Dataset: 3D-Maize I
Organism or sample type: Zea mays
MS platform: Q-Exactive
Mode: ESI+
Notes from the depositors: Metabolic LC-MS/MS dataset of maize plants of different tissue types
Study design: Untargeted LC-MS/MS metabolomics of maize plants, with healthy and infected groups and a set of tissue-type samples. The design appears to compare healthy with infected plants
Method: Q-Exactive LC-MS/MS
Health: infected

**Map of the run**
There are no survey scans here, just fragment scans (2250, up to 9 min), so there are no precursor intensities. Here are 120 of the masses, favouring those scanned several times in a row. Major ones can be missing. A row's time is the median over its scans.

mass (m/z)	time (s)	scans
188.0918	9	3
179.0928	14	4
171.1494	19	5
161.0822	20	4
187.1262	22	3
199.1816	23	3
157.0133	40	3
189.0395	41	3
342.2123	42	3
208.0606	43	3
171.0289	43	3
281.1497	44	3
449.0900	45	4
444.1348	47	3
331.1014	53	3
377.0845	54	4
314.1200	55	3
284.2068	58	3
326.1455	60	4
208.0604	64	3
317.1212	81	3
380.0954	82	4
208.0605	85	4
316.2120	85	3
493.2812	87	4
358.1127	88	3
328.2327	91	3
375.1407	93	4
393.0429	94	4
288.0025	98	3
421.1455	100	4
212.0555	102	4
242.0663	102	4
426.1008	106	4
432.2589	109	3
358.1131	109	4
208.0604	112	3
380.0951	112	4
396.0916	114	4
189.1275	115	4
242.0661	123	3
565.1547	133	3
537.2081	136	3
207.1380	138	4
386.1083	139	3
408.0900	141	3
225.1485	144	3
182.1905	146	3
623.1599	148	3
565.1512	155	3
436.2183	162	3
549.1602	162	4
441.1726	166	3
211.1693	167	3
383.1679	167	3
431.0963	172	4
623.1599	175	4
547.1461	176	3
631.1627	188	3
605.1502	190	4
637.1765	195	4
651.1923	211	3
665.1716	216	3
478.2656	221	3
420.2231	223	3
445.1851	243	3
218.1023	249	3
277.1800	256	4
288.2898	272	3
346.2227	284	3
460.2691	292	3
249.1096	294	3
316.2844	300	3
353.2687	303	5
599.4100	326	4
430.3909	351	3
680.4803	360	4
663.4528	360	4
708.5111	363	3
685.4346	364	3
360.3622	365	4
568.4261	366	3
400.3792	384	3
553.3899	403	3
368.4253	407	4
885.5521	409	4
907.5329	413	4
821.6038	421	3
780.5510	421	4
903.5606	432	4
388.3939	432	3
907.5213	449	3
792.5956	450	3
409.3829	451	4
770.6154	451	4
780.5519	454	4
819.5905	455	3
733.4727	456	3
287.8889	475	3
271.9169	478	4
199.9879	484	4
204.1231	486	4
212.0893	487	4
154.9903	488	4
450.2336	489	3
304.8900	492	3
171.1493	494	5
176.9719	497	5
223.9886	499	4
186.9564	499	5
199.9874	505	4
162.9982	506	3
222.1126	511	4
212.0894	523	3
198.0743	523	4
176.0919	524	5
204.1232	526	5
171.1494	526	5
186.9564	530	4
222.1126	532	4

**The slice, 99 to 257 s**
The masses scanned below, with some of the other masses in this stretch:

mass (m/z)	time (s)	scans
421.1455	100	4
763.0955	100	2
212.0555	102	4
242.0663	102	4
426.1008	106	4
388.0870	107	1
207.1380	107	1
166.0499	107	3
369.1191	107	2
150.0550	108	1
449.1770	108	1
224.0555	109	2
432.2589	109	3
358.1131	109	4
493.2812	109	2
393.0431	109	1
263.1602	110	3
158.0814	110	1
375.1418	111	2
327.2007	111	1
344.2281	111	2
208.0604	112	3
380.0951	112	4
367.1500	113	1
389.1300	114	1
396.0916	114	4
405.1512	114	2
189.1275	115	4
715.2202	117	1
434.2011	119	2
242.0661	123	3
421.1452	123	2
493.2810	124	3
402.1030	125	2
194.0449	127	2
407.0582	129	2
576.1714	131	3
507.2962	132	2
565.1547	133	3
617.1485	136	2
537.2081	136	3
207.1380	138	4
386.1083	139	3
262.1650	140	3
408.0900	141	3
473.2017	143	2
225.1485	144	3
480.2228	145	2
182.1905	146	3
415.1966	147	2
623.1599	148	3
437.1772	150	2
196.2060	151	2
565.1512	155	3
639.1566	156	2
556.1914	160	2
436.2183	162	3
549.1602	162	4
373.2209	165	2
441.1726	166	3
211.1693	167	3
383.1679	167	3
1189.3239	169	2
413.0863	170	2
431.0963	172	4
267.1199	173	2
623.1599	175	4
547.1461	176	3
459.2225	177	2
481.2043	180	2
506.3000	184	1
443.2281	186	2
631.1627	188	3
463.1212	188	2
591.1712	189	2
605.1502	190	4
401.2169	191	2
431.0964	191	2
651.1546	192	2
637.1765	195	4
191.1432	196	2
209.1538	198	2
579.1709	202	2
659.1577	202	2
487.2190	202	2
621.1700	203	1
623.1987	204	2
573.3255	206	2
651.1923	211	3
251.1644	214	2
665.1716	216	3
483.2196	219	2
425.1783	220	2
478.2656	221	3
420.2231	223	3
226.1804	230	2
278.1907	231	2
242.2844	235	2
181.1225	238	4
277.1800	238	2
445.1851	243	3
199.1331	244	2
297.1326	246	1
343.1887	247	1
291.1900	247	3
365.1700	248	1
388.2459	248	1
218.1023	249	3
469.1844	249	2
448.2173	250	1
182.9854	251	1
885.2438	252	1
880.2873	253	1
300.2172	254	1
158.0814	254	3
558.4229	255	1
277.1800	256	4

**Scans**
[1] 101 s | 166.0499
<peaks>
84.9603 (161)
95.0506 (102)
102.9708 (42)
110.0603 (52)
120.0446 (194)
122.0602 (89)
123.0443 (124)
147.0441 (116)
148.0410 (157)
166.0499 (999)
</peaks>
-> Ion formula probably C8H8NO3+. May be an in-source fragment.

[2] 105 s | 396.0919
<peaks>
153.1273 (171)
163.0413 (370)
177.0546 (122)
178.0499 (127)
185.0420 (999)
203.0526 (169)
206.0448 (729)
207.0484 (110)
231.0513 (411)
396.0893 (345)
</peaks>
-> [M+Na]+ of C15H19NO10; a weak lead is DIMBOA + O-Hex, COc1ccc2c(c1)OC(OC1OC(CO)C(O)C(O)C1O)C(=O)N2O or something close to it. A better scan would help confirm this. (p = 0.53).
Peak formulas, by exact mass:
m/z 153.1273 C10H17O+
m/z 177.0546 C10H9O3+
m/z 178.0499 C9H8NO3+
m/z 185.0420 C6H10NaO5+
m/z 203.0526 C6H12NaO6+ (loss of C9H7NO4)
m/z 206.0448 C10H8NO4+ (loss of C5H11NaO6)
m/z 231.0513 C9H11O7+ (loss of C6H8NNaO3)
m/z 396.0893 precursor

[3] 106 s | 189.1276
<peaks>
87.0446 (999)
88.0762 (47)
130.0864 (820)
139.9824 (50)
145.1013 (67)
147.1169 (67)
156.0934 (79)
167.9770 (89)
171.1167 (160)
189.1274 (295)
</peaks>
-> Ion formula probably C13H17O+. May be an in-source fragment. Some main peaks are unassigned, so the spectrum may be mixed.

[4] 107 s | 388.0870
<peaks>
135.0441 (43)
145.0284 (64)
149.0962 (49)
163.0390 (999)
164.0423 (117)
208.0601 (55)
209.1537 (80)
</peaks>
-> Likely formula C15H14O11 ([M+NH4]+, ion C15H18NO11+). A better scan would help confirm this. (p = 0.84).
Candidates for C15H14O11 [M+NH4]+, with the chance of each:
2-O-Caffeoylhydroxycitric acid, O=C(O)CC(O)(C(=O)O)C(OC(=O)C=Cc1ccc(O)c(O)c1)C(=O)O 19%
something else 81%
Peak formulas, by exact mass:
m/z 135.0441 C8H7O2+
m/z 145.0284 C9H5O2+
m/z 149.0962 C10H13O+
m/z 163.0390 C9H7O3+
m/z 208.0601 C10H10NO4+ (loss of C5H8O7)

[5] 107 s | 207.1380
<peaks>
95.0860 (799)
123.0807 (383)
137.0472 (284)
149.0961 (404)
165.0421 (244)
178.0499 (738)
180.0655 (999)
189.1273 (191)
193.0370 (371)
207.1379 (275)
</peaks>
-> Likely formula C13H18O2 ([M+H]+, ion C13H19O2+). Some main peaks are unassigned, so the spectrum may be mixed.

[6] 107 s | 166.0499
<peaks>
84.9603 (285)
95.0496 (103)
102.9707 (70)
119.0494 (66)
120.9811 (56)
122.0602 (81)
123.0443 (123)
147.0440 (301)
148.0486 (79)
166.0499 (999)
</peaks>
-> The ion is C8H8NO3+. May be an in-source fragment.

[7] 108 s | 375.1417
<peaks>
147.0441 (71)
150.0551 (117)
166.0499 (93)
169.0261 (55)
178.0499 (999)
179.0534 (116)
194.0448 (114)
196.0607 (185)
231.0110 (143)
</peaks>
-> [M+NH4]+ of C15H19NO9; probably HMBOA + O-Hex, COc1ccc2c(c1)OC(OC1OC(CO)C(O)C(O)C1O)C(=O)N2 or a near isomer. (p = 0.71).
Peak formulas, by exact mass:
m/z 147.0441 C9H7O2+
m/z 150.0551 C8H8NO2+
m/z 166.0499 C8H8NO3+
m/z 178.0499 C9H8NO3+ (loss of C6H15NO6)
m/z 194.0448 C9H8NO4+ (loss of C6H15NO5)
m/z 196.0607 C9H10NO4+ (loss of C6H13NO5)

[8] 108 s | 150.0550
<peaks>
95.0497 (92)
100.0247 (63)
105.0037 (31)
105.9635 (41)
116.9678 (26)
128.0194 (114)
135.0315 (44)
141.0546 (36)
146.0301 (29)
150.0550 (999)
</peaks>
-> The ion is C8H8NO2+. May be an in-source fragment.

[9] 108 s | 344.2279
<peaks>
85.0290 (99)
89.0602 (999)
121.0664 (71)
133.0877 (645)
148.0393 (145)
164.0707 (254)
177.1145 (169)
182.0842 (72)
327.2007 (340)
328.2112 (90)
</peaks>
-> Ion formula probably C14H34NO8+. This ion alone may not settle the call. (p = 0.87).
Peak formulas, by exact mass:
m/z 85.0290 C4H5O2+
m/z 89.0602 C4H9O2+
m/z 164.0707 C9H10NO2+
m/z 177.1145 C11H15NO+•
m/z 327.2007 C14H31O8+ (loss of NH3)

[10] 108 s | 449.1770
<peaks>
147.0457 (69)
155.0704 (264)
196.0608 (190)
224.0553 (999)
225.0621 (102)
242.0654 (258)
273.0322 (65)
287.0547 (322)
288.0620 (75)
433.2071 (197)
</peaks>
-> Likely formula C18H25NO11 ([M+NH4]+, ion C18H29N2O11+). A better scan would help confirm this. (p = 0.76).
Peak formulas, by exact mass:
m/z 155.0704 C8H11O3+
m/z 196.0608 C9H10NO4+
m/z 224.0553 C10H10NO5+
m/z 225.0621 C7H13O8+
m/z 242.0654 C10H12NO6+
m/z 287.0547 C15H11O6+

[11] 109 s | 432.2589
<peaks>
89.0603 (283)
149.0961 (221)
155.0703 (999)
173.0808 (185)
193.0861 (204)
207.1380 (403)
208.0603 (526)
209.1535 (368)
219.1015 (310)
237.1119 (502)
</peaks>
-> Ion formula probably C21H38NO8+. (p = 0.81).
Peak formulas, by exact mass:
m/z 89.0603 C4H9O2+
m/z 149.0961 C10H13O+
m/z 155.0703 C8H11O3+
m/z 173.0808 C8H13O4+
m/z 193.0861 C11H13O3+
m/z 207.1380 C13H19O2+
m/z 208.0603 C10H10NO4+
m/z 209.1535 C13H21O2+
m/z 219.1015 C13H15O3+
m/z 237.1119 C13H17O4+

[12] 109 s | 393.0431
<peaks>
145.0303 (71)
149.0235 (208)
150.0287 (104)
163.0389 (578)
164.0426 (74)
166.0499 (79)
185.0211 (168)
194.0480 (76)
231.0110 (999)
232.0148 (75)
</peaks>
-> Elutes with scan 4, and together they fit one molecule, C15H14O11, as [M+NH4]+ there and [M+Na]+ here. Tentatively 2-O-Caffeoylhydroxycitric acid, O=C(O)CC(O)(C(=O)O)C(OC(=O)C=Cc1ccc(O)c(O)c1)C(=O)O (C15H14O11, [M+Na]+). (p = 0.57).
Candidates for C15H14O11 [M+Na]+, with the chance of each:
2-O-Caffeoylhydroxycitric acid, O=C(O)CC(O)(C(=O)O)C(OC(=O)C=Cc1ccc(O)c(O)c1)C(=O)O 57%
something else 43%
Peak formulas, by exact mass:
m/z 149.0235 C8H5O3+
m/z 163.0389 C9H7O3+
m/z 185.0211 C9H6NaO3+
m/z 231.0110 C6H8NaO8+ (loss of C9H6O3)

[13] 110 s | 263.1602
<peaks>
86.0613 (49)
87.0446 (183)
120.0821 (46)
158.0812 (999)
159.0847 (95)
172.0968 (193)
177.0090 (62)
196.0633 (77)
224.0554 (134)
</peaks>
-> Neutral losses: C3H9NO2 to 172.0968. Fragments with one fitting formula: 87.0446 C4H7O2+. Ranked ion formulas (unconfirmed): C11H23N2O5+ 0.45. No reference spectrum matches.

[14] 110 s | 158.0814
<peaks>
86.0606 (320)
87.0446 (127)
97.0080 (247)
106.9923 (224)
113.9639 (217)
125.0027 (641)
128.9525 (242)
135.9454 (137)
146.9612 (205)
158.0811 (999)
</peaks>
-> The ion is C7H12NO3+. This ion alone may not settle the call. Some main peaks are unassigned, so the spectrum may be mixed.

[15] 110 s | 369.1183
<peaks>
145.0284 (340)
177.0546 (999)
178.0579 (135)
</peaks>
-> Tentatively 3-O-Feruloylquinic acid, COc1cc(C=CC(=O)OC2CC(O)(C(=O)O)CC(O)C2O)ccc1O (C17H20O9, [M+H]+). (p = 0.68). Likely class: Organooxygen compounds.
Candidates for C17H20O9 [M+H]+, with the chance of each:
3-O-Feruloylquinic acid, COc1cc(C=CC(=O)OC2CC(O)(C(=O)O)CC(O)C2O)ccc1O 68%
COc1ccc(C=CC(=O)OC2CC(O)(C(=O)O)CC(O)C2O)cc1O 8%
4-Feruloylquinic acid, COc1cc(C=CC(=O)OC2C(O)CC(O)(C(=O)O)CC2O)ccc1O 4%
something else 20%
Peak formulas, by exact mass:
m/z 145.0284 C9H5O2+
m/z 177.0546 C10H9O3+ (loss of C7H12O6)

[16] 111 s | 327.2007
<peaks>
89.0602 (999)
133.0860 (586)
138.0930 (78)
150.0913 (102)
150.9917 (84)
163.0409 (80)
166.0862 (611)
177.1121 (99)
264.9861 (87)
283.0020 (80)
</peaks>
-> [M+H]+ of C14H30O8: heptaethylene glycol, OCCOCCOCCOCCOCCOCCOCCO. (p = 1.00). Likely class: Organooxygen compounds.
Candidates for C14H30O8 [M+H]+, with the chance of each:
heptaethylene glycol, OCCOCCOCCOCCOCCOCCOCCO 100%
something else 0%
Peak formulas, by exact mass:
m/z 89.0602 C4H9O2+
m/z 133.0860 C6H13O3+ (loss of C8H18O5)
m/z 177.1121 C8H17O4+ (loss of C6H14O4)

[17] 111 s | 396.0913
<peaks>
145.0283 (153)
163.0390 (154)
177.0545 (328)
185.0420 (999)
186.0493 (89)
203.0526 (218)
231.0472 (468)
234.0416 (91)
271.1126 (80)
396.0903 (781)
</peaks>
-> [M+Na]+ of C15H19NO10; a weak lead is DIMBOA + O-Hex, COc1ccc2c(c1)OC(OC1OC(CO)C(O)C(O)C1O)C(=O)N2O or something close to it. A better scan would help confirm this. (p = 0.66).
Peak formulas, by exact mass:
m/z 145.0283 C9H5O2+
m/z 163.0390 C9H7O3+
m/z 177.0545 C10H9O3+
m/z 185.0420 C6H10NaO5+
m/z 203.0526 C6H12NaO6+ (loss of C9H7NO4)
m/z 231.0472 C7H12NaO7+ (loss of C8H7NO3)
m/z 396.0903 precursor

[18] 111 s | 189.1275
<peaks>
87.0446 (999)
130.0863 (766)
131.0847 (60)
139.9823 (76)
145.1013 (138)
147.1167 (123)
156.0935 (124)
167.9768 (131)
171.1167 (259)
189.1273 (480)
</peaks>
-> The ion is C13H17O+. A better scan would help confirm this. Some main peaks are unassigned, so the spectrum may be mixed.

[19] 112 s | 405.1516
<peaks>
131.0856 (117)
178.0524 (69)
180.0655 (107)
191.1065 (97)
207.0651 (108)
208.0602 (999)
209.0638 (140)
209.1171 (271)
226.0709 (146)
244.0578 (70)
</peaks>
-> Ion formula probably C16H25N2O10+. (p = 0.57).
Candidates for C16H21NO10 [M+NH4]+, with the chance of each:
COc1ccc2c(c1OC)OC(OC1OC(CO)C(O)C(O)C1O)C(=O)N2 38%
CON1C(=O)C(OC2OC(CO)C(O)C(O)C2O)Oc2cc(CO)ccc21 5%
something else 57%
Peak formulas, by exact mass:
m/z 131.0856 C10H11+
m/z 180.0655 C9H10NO3+
m/z 191.1065 C12H15O2+
m/z 207.0651 C11H11O4+ (loss of C5H14N2O6)
m/z 208.0602 C10H10NO4+ (loss of C6H15NO6)
m/z 209.1171 C12H17O3+ (loss of C4H8N2O7)
m/z 226.0709 C10H12NO5+ (loss of C6H13NO5)

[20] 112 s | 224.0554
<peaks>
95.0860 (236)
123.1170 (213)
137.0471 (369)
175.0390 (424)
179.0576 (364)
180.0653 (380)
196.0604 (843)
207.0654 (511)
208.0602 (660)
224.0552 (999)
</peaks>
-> The ion is C10H10NO5+. A better scan would help confirm this. (p = 0.96).
Peak formulas, by exact mass:
m/z 137.0471 C7H7NO2+•
m/z 179.0576 C9H9NO3+•
m/z 180.0653 C9H10NO3+ (loss of CO2)
m/z 196.0604 C9H10NO4+ (loss of CO)
m/z 224.0552 precursor

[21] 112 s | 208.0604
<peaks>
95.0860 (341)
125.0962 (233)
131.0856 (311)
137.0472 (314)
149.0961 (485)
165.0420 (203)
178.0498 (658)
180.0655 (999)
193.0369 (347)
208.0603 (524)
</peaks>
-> Likely formula C10H9NO4 ([M+H]+, ion C10H10NO4+). (p = 0.75).
Peak formulas, by exact mass:
m/z 137.0472 C7H7NO2+•
m/z 165.0420 C8H7NO3+•
m/z 178.0498 C9H8NO3+ (loss of CH2O)
m/z 180.0655 C9H10NO3+ (loss of CO)
m/z 193.0369 C9H7NO4+•
m/z 208.0603 precursor

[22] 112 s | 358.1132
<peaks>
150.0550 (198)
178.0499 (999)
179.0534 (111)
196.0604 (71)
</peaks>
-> [M+H]+ of C15H19NO9; probably HMBOA + O-Hex, COc1ccc2c(c1)OC(OC1OC(CO)C(O)C(O)C1O)C(=O)N2 or a near isomer. (p = 0.75).
Peak formulas, by exact mass:
m/z 150.0550 C8H8NO2+
m/z 178.0499 C9H8NO3+ (loss of C6H12O6)
m/z 196.0604 C9H10NO4+ (loss of C6H10O5)

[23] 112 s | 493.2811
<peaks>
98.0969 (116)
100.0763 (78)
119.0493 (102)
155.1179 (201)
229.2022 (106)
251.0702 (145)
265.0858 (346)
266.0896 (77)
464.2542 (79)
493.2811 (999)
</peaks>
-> [M+H]+ of C28H36N4O4; a weak lead is O=C1C2c3cc(ccc3OC2c2ccc(O)cc2)C2CC(O)=NCCCN1CCCCNCCCN2 or something close to it. (p = 0.52). Likely class: 2-arylbenzofuran flavonoids.
Candidates for C28H36N4O4 [M+H]+, with the chance of each:
O=C1C2c3cc(ccc3OC2c2ccc(O)cc2)C2CC(O)=NCCCN1CCCCNCCCN2 35%
O=C1CC2NCCCNCCCCN(CCCN1)C(=O)C=Cc1ccc(O)c(c1)Oc1ccc2cc1 12%
O=C1CC2NCCCNCCCCN(CCCN1)C(=O)C1c3c(cccc32)OC1c1ccc(O)cc1 11%
O=C1CC2NCCCCNCCCN(CCCN1)C(=O)C1c3cc2ccc3OC1c1ccc(O)cc1 6%
something else 36%
Peak formulas, by exact mass:
m/z 98.0969 C6H12N+
m/z 100.0763 C5H10NO+
m/z 119.0493 C8H7O+
m/z 155.1179 C8H15N2O+
m/z 229.2022 C11H25N4O+
m/z 251.0702 C16H11O3+
m/z 265.0858 C17H13O3+
m/z 464.2542 C27H34N3O4+ (loss of CH3N)
m/z 493.2811 precursor

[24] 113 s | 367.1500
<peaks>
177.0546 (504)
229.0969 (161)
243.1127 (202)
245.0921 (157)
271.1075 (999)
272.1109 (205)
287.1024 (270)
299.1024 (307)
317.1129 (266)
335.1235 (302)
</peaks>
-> Likely formula C17H22N2O7 ([M+H]+, ion C17H23N2O7+). (p = 0.78).
Peak formulas, by exact mass:
m/z 177.0546 C10H9O3+ (loss of C7H14N2O4)
m/z 229.0969 C13H13N2O2+ (loss of C4H10O5)
m/z 243.1127 C14H15N2O2+ (loss of C3H8O5)
m/z 245.0921 C13H13N2O3+ (loss of C4H10O4)
m/z 271.1075 C15H15N2O3+
m/z 287.1024 C15H15N2O4+
m/z 299.1024 C16H15N2O4+
m/z 317.1129 C16H17N2O5+
m/z 335.1235 C16H19N2O6+ (loss of CH4O)

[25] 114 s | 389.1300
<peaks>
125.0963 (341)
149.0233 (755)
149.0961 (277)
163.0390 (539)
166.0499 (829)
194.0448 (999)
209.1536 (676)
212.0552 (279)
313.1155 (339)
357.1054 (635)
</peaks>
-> Ion formula probably C17H22N2NaO7+. This ion alone may not settle the call. (p = 0.60).
Peak formulas, by exact mass:
m/z 125.0963 C8H13O+
m/z 149.0233 C8H5O3+
m/z 149.0961 C10H13O+
m/z 163.0390 C9H7O3+
m/z 166.0499 C8H8NO3+
m/z 194.0448 C9H8NO4+ (loss of C8H14NNaO3)
m/z 209.1536 C13H21O2+ (loss of C4HN2NaO5)
m/z 212.0552 C9H10NO5+ (loss of C8H12NNaO2)
m/z 313.1155 C15H18N2NaO4+ (loss of C2H4O3)
m/z 357.1054 C16H18N2NaO6+ (loss of CH4O)

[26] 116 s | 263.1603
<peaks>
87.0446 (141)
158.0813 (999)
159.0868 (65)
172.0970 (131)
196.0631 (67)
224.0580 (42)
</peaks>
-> Neutral losses: C3H9NO2 to 172.0970. Fragments with one fitting formula: 87.0446 C4H7O2+. Ranked ion formulas (unconfirmed): C11H23N2O5+ 0.46. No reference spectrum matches.

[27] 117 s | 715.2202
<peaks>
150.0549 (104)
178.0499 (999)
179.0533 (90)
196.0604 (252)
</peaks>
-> Ion formula probably C30H39N2O18+. (p = 0.84).
Peak formulas, by exact mass:
m/z 150.0549 C8H8NO2+
m/z 178.0499 C9H8NO3+
m/z 196.0604 C9H10NO4+

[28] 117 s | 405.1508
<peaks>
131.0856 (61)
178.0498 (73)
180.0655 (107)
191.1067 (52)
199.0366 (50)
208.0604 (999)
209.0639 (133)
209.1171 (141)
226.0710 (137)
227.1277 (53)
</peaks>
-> Ion formula probably C16H25N2O10+. (p = 0.57).
Candidates for C16H21NO10 [M+NH4]+, with the chance of each:
COc1ccc2c(c1OC)OC(OC1OC(CO)C(O)C(O)C1O)C(=O)N2 38%
CON1C(=O)C(OC2OC(CO)C(O)C(O)C2O)Oc2cc(CO)ccc21 5%
something else 57%
Peak formulas, by exact mass:
m/z 131.0856 C10H11+
m/z 178.0498 C9H8NO3+
m/z 180.0655 C9H10NO3+
m/z 191.1067 C12H15O2+
m/z 208.0604 C10H10NO4+ (loss of C6H15NO6)
m/z 209.1171 C12H17O3+ (loss of C4H8N2O7)
m/z 226.0710 C10H12NO5+ (loss of C6H13NO5)
m/z 227.1277 C12H19O4+ (loss of C4H6N2O6)

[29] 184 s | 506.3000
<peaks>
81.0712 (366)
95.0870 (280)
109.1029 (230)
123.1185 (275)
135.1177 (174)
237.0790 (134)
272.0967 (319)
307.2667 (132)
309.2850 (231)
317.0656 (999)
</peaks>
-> Fragments with one fitting formula: 135.1177 C10H15+. No confident formula. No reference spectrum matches.

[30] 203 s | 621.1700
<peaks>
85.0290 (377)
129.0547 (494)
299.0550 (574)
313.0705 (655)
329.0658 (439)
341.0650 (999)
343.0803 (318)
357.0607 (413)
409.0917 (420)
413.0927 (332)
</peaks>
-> Fragments with one fitting formula: 85.0290 C4H5O2+. No confident formula. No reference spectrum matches.

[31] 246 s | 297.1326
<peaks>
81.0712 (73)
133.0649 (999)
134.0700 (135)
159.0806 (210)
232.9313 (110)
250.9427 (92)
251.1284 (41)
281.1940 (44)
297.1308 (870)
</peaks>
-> Ranked ion formulas (unconfirmed): C15H21O6+ 0.67. The first would be C15H20O6 as [M+H]+. Under C15H21O6+: assigned product ions: 251.1284 C14H19O4+, 159.0806 C11H11O+, 133.0649 C9H9O+. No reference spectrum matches.

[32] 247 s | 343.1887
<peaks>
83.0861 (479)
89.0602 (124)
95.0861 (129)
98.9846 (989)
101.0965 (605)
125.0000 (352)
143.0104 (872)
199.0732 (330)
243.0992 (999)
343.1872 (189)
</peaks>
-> Tentatively bis(2-butoxyethyl) 2-hydroxyethyl phosphate, CCCCOCCOP(=O)(OCCO)OCCOCCCC (C14H31O7P, [M+H]+). (p = 0.62). Likely class: Organic phosphoric acids and derivatives.
Candidates for C14H31O7P [M+H]+, with the chance of each:
bis(2-butoxyethyl) 2-hydroxyethyl phosphate, CCCCOCCOP(=O)(OCCO)OCCOCCCC 62%
CCCCOCCOCCOP(=O)(O)OCCOCCCC (in silico) 5%
something else 33%
Peak formulas, by exact mass:
m/z 83.0861 C6H11+
m/z 89.0602 C4H9O2+
m/z 95.0861 C7H11+
m/z 98.9846 H4O4P+
m/z 101.0965 C6H13O+
m/z 125.0000 C2H6O4P+
m/z 143.0104 C2H8O5P+
m/z 199.0732 C6H16O5P+ (loss of C8H16O2)
m/z 243.0992 C8H20O6P+ (loss of C6H12O)
m/z 343.1872 precursor

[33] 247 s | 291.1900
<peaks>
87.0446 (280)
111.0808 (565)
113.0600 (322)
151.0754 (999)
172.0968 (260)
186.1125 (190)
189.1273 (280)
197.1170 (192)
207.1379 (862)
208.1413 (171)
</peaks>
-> Fragments with one fitting formula: 113.0600 C6H9O2+, 111.0808 C7H11O+, 87.0446 C4H7O2+. Ranked ion formulas (unconfirmed): C13H27N2O5+ 0.13. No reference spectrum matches.

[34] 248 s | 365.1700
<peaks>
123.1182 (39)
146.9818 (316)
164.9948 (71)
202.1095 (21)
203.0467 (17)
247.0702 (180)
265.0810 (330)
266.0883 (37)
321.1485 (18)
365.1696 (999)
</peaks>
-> Appears at about the same time as scan 32, and together they fit one molecule, C14H31O7P, as [M+H]+ there and [M+Na]+ here. [M+Na]+ of C14H31O7P, probably bis(2-butoxyethyl) 2-hydroxyethyl phosphate, CCCCOCCOP(=O)(OCCO)OCCOCCCC. (p = 0.74). Likely class: Organic phosphoric acids and derivatives.
Candidates for C14H31O7P [M+Na]+, with the chance of each:
bis(2-butoxyethyl) 2-hydroxyethyl phosphate, CCCCOCCOP(=O)(OCCO)OCCOCCCC 74%
something else 26%
Peak formulas, by exact mass:
m/z 146.9818 C2H5NaO4P+
m/z 247.0702 C8H17NaO5P+ (loss of C6H14O2)
m/z 265.0810 C8H19NaO6P+ (loss of C6H12O)
m/z 365.1696 precursor

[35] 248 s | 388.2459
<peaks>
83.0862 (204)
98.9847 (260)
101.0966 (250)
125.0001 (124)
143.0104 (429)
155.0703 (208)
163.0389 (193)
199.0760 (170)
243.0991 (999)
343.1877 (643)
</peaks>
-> Likely formula C16H35O7P ([M+NH4]+, ion C16H39NO7P+). (p = 0.82). Likely class: Organic phosphoric acids and derivatives.
Candidates for C16H35O7P [M+NH4]+, with the chance of each:
CCCCOCCOP(=O)(OCCOCC)OCCOCCCC (in silico) 10%
something else 90%
Peak formulas, by exact mass:
m/z 83.0862 C6H11+
m/z 98.9847 H4O4P+
m/z 101.0966 C6H13O+
m/z 125.0001 C2H6O4P+
m/z 143.0104 C2H8O5P+
m/z 155.0703 C8H11O3+
m/z 243.0991 C8H20O6P+ (loss of C8H19NO)
m/z 343.1877 C14H32O7P+ (loss of C2H7N)

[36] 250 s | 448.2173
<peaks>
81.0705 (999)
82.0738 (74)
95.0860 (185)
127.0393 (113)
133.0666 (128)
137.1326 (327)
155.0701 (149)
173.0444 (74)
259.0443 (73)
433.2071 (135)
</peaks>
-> Likely formula C20H30O10 ([M+NH4]+, ion C20H34NO10+). (p = 0.76).
Peak formulas, by exact mass:
m/z 81.0705 C6H9+
m/z 95.0860 C7H11+
m/z 127.0393 C6H7O3+
m/z 137.1326 C10H17+
m/z 155.0701 C8H11O3+
m/z 173.0444 C7H9O5+
m/z 259.0443 C10H11O8+ (loss of C10H23NO2)

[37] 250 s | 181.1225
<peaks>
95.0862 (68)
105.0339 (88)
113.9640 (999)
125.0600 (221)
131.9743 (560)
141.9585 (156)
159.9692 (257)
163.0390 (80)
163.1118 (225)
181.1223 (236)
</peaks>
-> The ion is C11H17O2+. A better scan would help confirm this. Some main peaks are unassigned, so the spectrum may be mixed.

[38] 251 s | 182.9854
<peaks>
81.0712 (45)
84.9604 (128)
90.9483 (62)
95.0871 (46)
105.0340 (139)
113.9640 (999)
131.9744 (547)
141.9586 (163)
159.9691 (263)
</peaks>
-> Reads as inorganic or metal-containing ion. (p = 0.80)

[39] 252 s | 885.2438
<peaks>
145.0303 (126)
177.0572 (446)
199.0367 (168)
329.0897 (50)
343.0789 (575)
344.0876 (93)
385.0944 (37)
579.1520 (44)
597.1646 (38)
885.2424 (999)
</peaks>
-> [M+Na]+ of C40H46O21; a weak lead is COc1cc(C=CC(=O)OCC2OC(COC(C)=O)(OC3OC(COC(C)=O)C(O)C(OC(C)=O)C3OC(C)=O)C(OC(=O)C=Cc3ccc(O)c(OC)c3)C2O)ccc1O or something close to it. (p = 0.53). Likely class: Carboxylic acids and derivatives.
Peak formulas, by exact mass:
m/z 199.0367 C10H8NaO3+
m/z 343.0789 C16H16NaO7+
m/z 344.0876 C16H17NaO7+•
m/z 885.2424 precursor

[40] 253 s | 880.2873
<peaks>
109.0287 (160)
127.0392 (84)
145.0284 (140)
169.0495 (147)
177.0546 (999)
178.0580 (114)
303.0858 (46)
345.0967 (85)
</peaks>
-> Elutes with scan 39, and together they fit one molecule, C40H46O21, as [M+Na]+ there and [M+NH4]+ here. [M+NH4]+ of C40H46O21; a weak lead is COc1cc(C=CC(=O)OCC2OC(COC(C)=O)(OC3OC(COC(C)=O)C(O)C(OC(C)=O)C3OC(C)=O)C(OC(=O)C=Cc3ccc(O)c(OC)c3)C2O)ccc1O or something close to it. (p = 0.53). Likely class: Carboxylic acids and derivatives.
Peak formulas, by exact mass:
m/z 109.0287 C6H5O2+
m/z 127.0392 C6H7O3+
m/z 145.0284 C9H5O2+
m/z 169.0495 C8H9O4+
m/z 177.0546 C10H9O3+
m/z 303.0858 C16H15O6+
m/z 345.0967 C18H17O7+

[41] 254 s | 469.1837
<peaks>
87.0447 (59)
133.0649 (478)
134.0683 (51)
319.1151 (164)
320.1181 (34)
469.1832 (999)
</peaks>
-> Ion formula probably C24H30NaO8+. (p = 0.54).
Peak formulas, by exact mass:
m/z 87.0447 C4H7O2+
m/z 133.0649 C9H9O+
m/z 319.1151 C15H20NaO6+ (loss of C9H10O2)
m/z 469.1832 precursor

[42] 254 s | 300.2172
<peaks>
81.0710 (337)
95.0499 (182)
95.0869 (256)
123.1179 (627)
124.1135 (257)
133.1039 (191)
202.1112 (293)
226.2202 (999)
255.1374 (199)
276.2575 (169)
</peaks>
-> Ion formula probably C16H30NO4+. A better scan would help confirm this.

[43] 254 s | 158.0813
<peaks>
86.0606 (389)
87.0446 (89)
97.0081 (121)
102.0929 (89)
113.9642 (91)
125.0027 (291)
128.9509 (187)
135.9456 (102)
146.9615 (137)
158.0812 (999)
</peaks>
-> The ion is C7H12NO3+. This ion alone may not settle the call.

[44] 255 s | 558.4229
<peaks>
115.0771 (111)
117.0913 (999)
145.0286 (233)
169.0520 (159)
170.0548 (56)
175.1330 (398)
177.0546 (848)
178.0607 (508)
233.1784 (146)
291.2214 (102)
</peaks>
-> Tentatively PPG (9), CC(O)COC(C)COC(C)COC(C)COC(C)COC(C)COC(C)COC(C)COC(C)CO (C27H56O10, [M+NH4]+). (p = 0.52).
Candidates for C27H56O10 [M+NH4]+, with the chance of each:
PPG (9), CC(O)COC(C)COC(C)COC(C)COC(C)COC(C)COC(C)COC(C)COC(C)CO 52%
something else 48%
Peak formulas, by exact mass:
m/z 117.0913 C6H13O2+
m/z 145.0286 C9H5O2+
m/z 175.1330 C9H19O3+
m/z 177.0546 C10H9O3+
m/z 233.1784 C15H23NO+•
m/z 291.2214 C18H29NO2+•

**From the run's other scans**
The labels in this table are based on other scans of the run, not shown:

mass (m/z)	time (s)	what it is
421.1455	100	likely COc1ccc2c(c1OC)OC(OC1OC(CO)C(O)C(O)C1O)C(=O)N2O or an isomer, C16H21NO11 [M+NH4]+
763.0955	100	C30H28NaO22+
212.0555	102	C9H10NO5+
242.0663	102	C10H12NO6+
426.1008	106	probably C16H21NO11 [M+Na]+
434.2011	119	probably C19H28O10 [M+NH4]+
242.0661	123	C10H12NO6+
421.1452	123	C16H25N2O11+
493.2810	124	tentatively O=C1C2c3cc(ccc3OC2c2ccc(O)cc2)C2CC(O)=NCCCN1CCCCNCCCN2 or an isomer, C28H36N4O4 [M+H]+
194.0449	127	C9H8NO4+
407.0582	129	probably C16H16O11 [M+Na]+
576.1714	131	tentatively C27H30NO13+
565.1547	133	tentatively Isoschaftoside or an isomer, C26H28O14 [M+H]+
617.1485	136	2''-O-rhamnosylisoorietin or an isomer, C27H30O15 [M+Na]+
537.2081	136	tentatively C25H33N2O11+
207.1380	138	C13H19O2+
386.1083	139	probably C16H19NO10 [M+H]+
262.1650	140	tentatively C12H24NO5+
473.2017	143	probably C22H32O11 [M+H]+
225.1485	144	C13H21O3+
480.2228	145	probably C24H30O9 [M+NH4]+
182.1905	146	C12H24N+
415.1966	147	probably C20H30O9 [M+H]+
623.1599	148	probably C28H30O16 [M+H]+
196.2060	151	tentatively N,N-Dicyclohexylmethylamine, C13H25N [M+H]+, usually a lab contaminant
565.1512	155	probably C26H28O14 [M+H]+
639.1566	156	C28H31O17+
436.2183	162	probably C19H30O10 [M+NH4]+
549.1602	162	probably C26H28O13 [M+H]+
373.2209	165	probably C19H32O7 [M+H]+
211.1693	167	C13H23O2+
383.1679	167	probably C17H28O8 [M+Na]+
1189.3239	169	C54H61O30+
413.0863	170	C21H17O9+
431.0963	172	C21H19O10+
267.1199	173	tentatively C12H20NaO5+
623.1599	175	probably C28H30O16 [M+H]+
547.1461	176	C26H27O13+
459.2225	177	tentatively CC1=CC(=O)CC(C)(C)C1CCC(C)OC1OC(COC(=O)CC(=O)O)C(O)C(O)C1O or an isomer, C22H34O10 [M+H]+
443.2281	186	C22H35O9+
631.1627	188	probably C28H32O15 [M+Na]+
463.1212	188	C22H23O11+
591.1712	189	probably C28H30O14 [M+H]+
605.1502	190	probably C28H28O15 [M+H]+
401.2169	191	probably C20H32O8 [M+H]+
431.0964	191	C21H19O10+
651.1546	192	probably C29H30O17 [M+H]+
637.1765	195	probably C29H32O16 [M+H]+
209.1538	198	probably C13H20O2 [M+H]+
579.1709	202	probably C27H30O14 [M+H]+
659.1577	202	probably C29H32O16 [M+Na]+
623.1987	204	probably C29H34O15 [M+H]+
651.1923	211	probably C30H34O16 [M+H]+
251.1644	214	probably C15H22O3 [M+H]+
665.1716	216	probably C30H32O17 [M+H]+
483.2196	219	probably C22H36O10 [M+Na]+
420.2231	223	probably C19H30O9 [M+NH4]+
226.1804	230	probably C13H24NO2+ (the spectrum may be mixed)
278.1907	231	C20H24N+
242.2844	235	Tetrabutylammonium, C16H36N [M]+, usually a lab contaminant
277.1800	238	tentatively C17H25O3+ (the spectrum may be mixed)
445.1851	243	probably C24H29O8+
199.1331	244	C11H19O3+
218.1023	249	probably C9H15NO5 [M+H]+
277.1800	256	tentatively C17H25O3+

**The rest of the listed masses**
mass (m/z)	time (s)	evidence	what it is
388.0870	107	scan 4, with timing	probably [M+NH4]+ of the molecule that gives 393.0431 (tentatively 2-O-Caffeoylhydroxycitric acid)
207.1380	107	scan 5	probably C13H18O2 [M+H]+ (the spectrum may be mixed)
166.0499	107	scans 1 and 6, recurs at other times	tentatively C8H8NO3+ (perhaps background, or a peak's tail)
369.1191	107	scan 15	tentatively 3-O-Feruloylquinic acid, C17H20O9 [M+H]+
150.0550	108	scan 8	probably C8H8NO2+
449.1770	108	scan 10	probably C18H25NO11 [M+NH4]+
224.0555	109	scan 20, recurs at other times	probably C10H10NO5+ (perhaps background, or a peak's tail)
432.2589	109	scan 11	tentatively C21H38NO8+
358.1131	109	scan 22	likely HMBOA + O-Hex or an isomer, C15H19NO9 [M+H]+
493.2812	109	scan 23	tentatively O=C1C2c3cc(ccc3OC2c2ccc(O)cc2)C2CC(O)=NCCCN1CCCCNCCCN2 or an isomer, C28H36N4O4 [M+H]+
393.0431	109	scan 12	tentatively 2-O-Caffeoylhydroxycitric acid, C15H14O11 [M+Na]+
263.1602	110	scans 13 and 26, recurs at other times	not assigned (perhaps background, or a peak's tail)
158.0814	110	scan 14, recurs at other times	probably C7H12NO3+ (the spectrum may be mixed) (perhaps background, or a peak's tail)
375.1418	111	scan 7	likely HMBOA + O-Hex or an isomer, C15H19NO9 [M+NH4]+
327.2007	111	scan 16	heptaethylene glycol, C14H30O8 [M+H]+, usually a lab contaminant
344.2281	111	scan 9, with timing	probably [M+NH4]+ of the molecule that gives 327.2007 (heptaethylene glycol), usually a lab contaminant
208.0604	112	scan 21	probably C10H9NO4 [M+H]+
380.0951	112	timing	probably [M+Na]+ of the molecule that gives 358.1131 (likely HMBOA + O-Hex or an isomer)
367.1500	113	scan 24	probably C17H22N2O7 [M+H]+
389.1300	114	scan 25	tentatively C17H22N2NaO7+
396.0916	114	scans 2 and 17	tentatively DIMBOA + O-Hex or an isomer, C15H19NO10 [M+Na]+
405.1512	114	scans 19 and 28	tentatively C16H25N2O10+
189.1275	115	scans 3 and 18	tentatively C13H17O+ (the spectrum may be mixed)
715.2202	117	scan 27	tentatively C30H39N2O18+
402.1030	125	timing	probably [M+NH4]+ of the molecule that gives 407.0582 (C16H16O11)
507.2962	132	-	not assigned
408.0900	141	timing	probably [M+Na]+ of the molecule that gives 386.1083 (C16H19NO10)
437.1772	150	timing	probably [M+Na]+ of the molecule that gives 415.1966 (C20H30O9)
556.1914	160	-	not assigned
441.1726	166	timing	probably [M+Na]+ of the molecule that gives 436.2183 (C19H30O10)
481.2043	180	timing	probably [M+Na]+ of the molecule that gives 459.2225 (C22H34O10)
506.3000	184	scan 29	not assigned
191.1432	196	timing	probably [M+H-H2O]+ of the molecule that gives 209.1538 (C13H20O2)
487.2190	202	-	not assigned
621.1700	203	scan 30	not assigned
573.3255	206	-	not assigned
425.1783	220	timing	probably [M+Na]+ of the molecule that gives 420.2231 (C19H30O9)
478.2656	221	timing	probably [M+NH4]+ of the molecule that gives 483.2196 (C22H36O10)
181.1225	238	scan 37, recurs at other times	probably C11H17O2+ (the spectrum may be mixed) (perhaps background, or a peak's tail)
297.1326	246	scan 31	not assigned
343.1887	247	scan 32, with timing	probably [M+H]+ of the molecule that gives 365.1700 (likely bis(2-butoxyethyl) 2-hydroxyethyl phosphate), usually a lab contaminant
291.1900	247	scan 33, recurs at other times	not assigned (perhaps background, or a peak's tail)
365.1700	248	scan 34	likely bis(2-butoxyethyl) 2-hydroxyethyl phosphate, C14H31O7P [M+Na]+, usually a lab contaminant
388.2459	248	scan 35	probably C16H35O7P [M+NH4]+
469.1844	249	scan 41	tentatively C24H30NaO8+
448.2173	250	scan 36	probably C20H30O10 [M+NH4]+
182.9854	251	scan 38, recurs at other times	probably an inorganic or metal-containing ion (perhaps background, or a peak's tail)
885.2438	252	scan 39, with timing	probably [M+Na]+ of the molecule that gives 880.2873 (C40H46O21)
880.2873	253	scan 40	tentatively COc1cc(C=CC(=O)OCC2OC(COC(C)=O)(OC3OC(COC(C)=O)C(O)C(OC(C)=O)C3OC(C)=O)C(OC(=O)C=Cc3ccc(O)c(OC)c3)C2O)ccc1O or an isomer, C40H46O21 [M+NH4]+
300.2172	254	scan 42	tentatively C16H30NO4+
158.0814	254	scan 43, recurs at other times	probably C7H12NO3+ (perhaps background, or a peak's tail)
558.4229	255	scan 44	tentatively PPG (9), C27H56O10 [M+NH4]+, usually a lab contaminant

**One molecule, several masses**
- At 109 s, 2 masses probably come from one molecule, likely HMBOA + O-Hex or an isomer (C15H19NO9): 358.1131 [M+H]+ and 380.0951 [M+Na]+.
- At 109 s, 2 masses probably come from one molecule, tentatively 2-O-Caffeoylhydroxycitric acid (C15H14O11): 393.0431 [M+Na]+ and 388.0870 [M+NH4]+.
- At 111 s, 2 masses probably come from one molecule, heptaethylene glycol (C14H30O8), usually a lab contaminant: 327.2007 [M+H]+ and 344.2281 [M+NH4]+.
- At 129 s, 2 masses probably come from one molecule, C16H16O11: 407.0582 [M+Na]+ and 402.1030 [M+NH4]+.
- At 139 s, 2 masses probably come from one molecule, C16H19NO10: 386.1083 [M+H]+ and 408.0900 [M+Na]+.
- At 147 s, 2 masses probably come from one molecule, C20H30O9: 415.1966 [M+H]+ and 437.1772 [M+Na]+.
- At 162 s, 2 masses probably come from one molecule, C19H30O10: 436.2183 [M+NH4]+ and 441.1726 [M+Na]+.
- At 177 s, 2 masses probably come from one molecule, tentatively CC1=CC(=O)CC(C)(C)C1CCC(C)OC1OC(COC(=O)CC(=O)O)C(O)C(O)C1O or an isomer (C22H34O10): 459.2225 [M+H]+ and 481.2043 [M+Na]+.
- At 198 s, 2 masses probably come from one molecule, C13H20O2: 209.1538 [M+H]+ and 191.1432 [M+H-H2O]+.
- At 219 s, 2 masses probably come from one molecule, C22H36O10: 483.2196 [M+Na]+ and 478.2656 [M+NH4]+.
- At 223 s, 2 masses probably come from one molecule, C19H30O9: 420.2231 [M+NH4]+ and 425.1783 [M+Na]+.
- At 248 s, 2 masses probably come from one molecule, likely bis(2-butoxyethyl) 2-hydroxyethyl phosphate (C14H31O7P), usually a lab contaminant: 365.1700 [M+Na]+ and 343.1887 [M+H]+.
- At 253 s, 2 masses probably come from one molecule, tentatively COc1cc(C=CC(=O)OCC2OC(COC(C)=O)(OC3OC(COC(C)=O)C(O)C(OC(C)=O)C3OC(C)=O)C(OC(=O)C=Cc3ccc(O)c(OC)c3)C2O)ccc1O or an isomer (C40H46O21): 880.2873 [M+NH4]+ and 885.2438 [M+Na]+.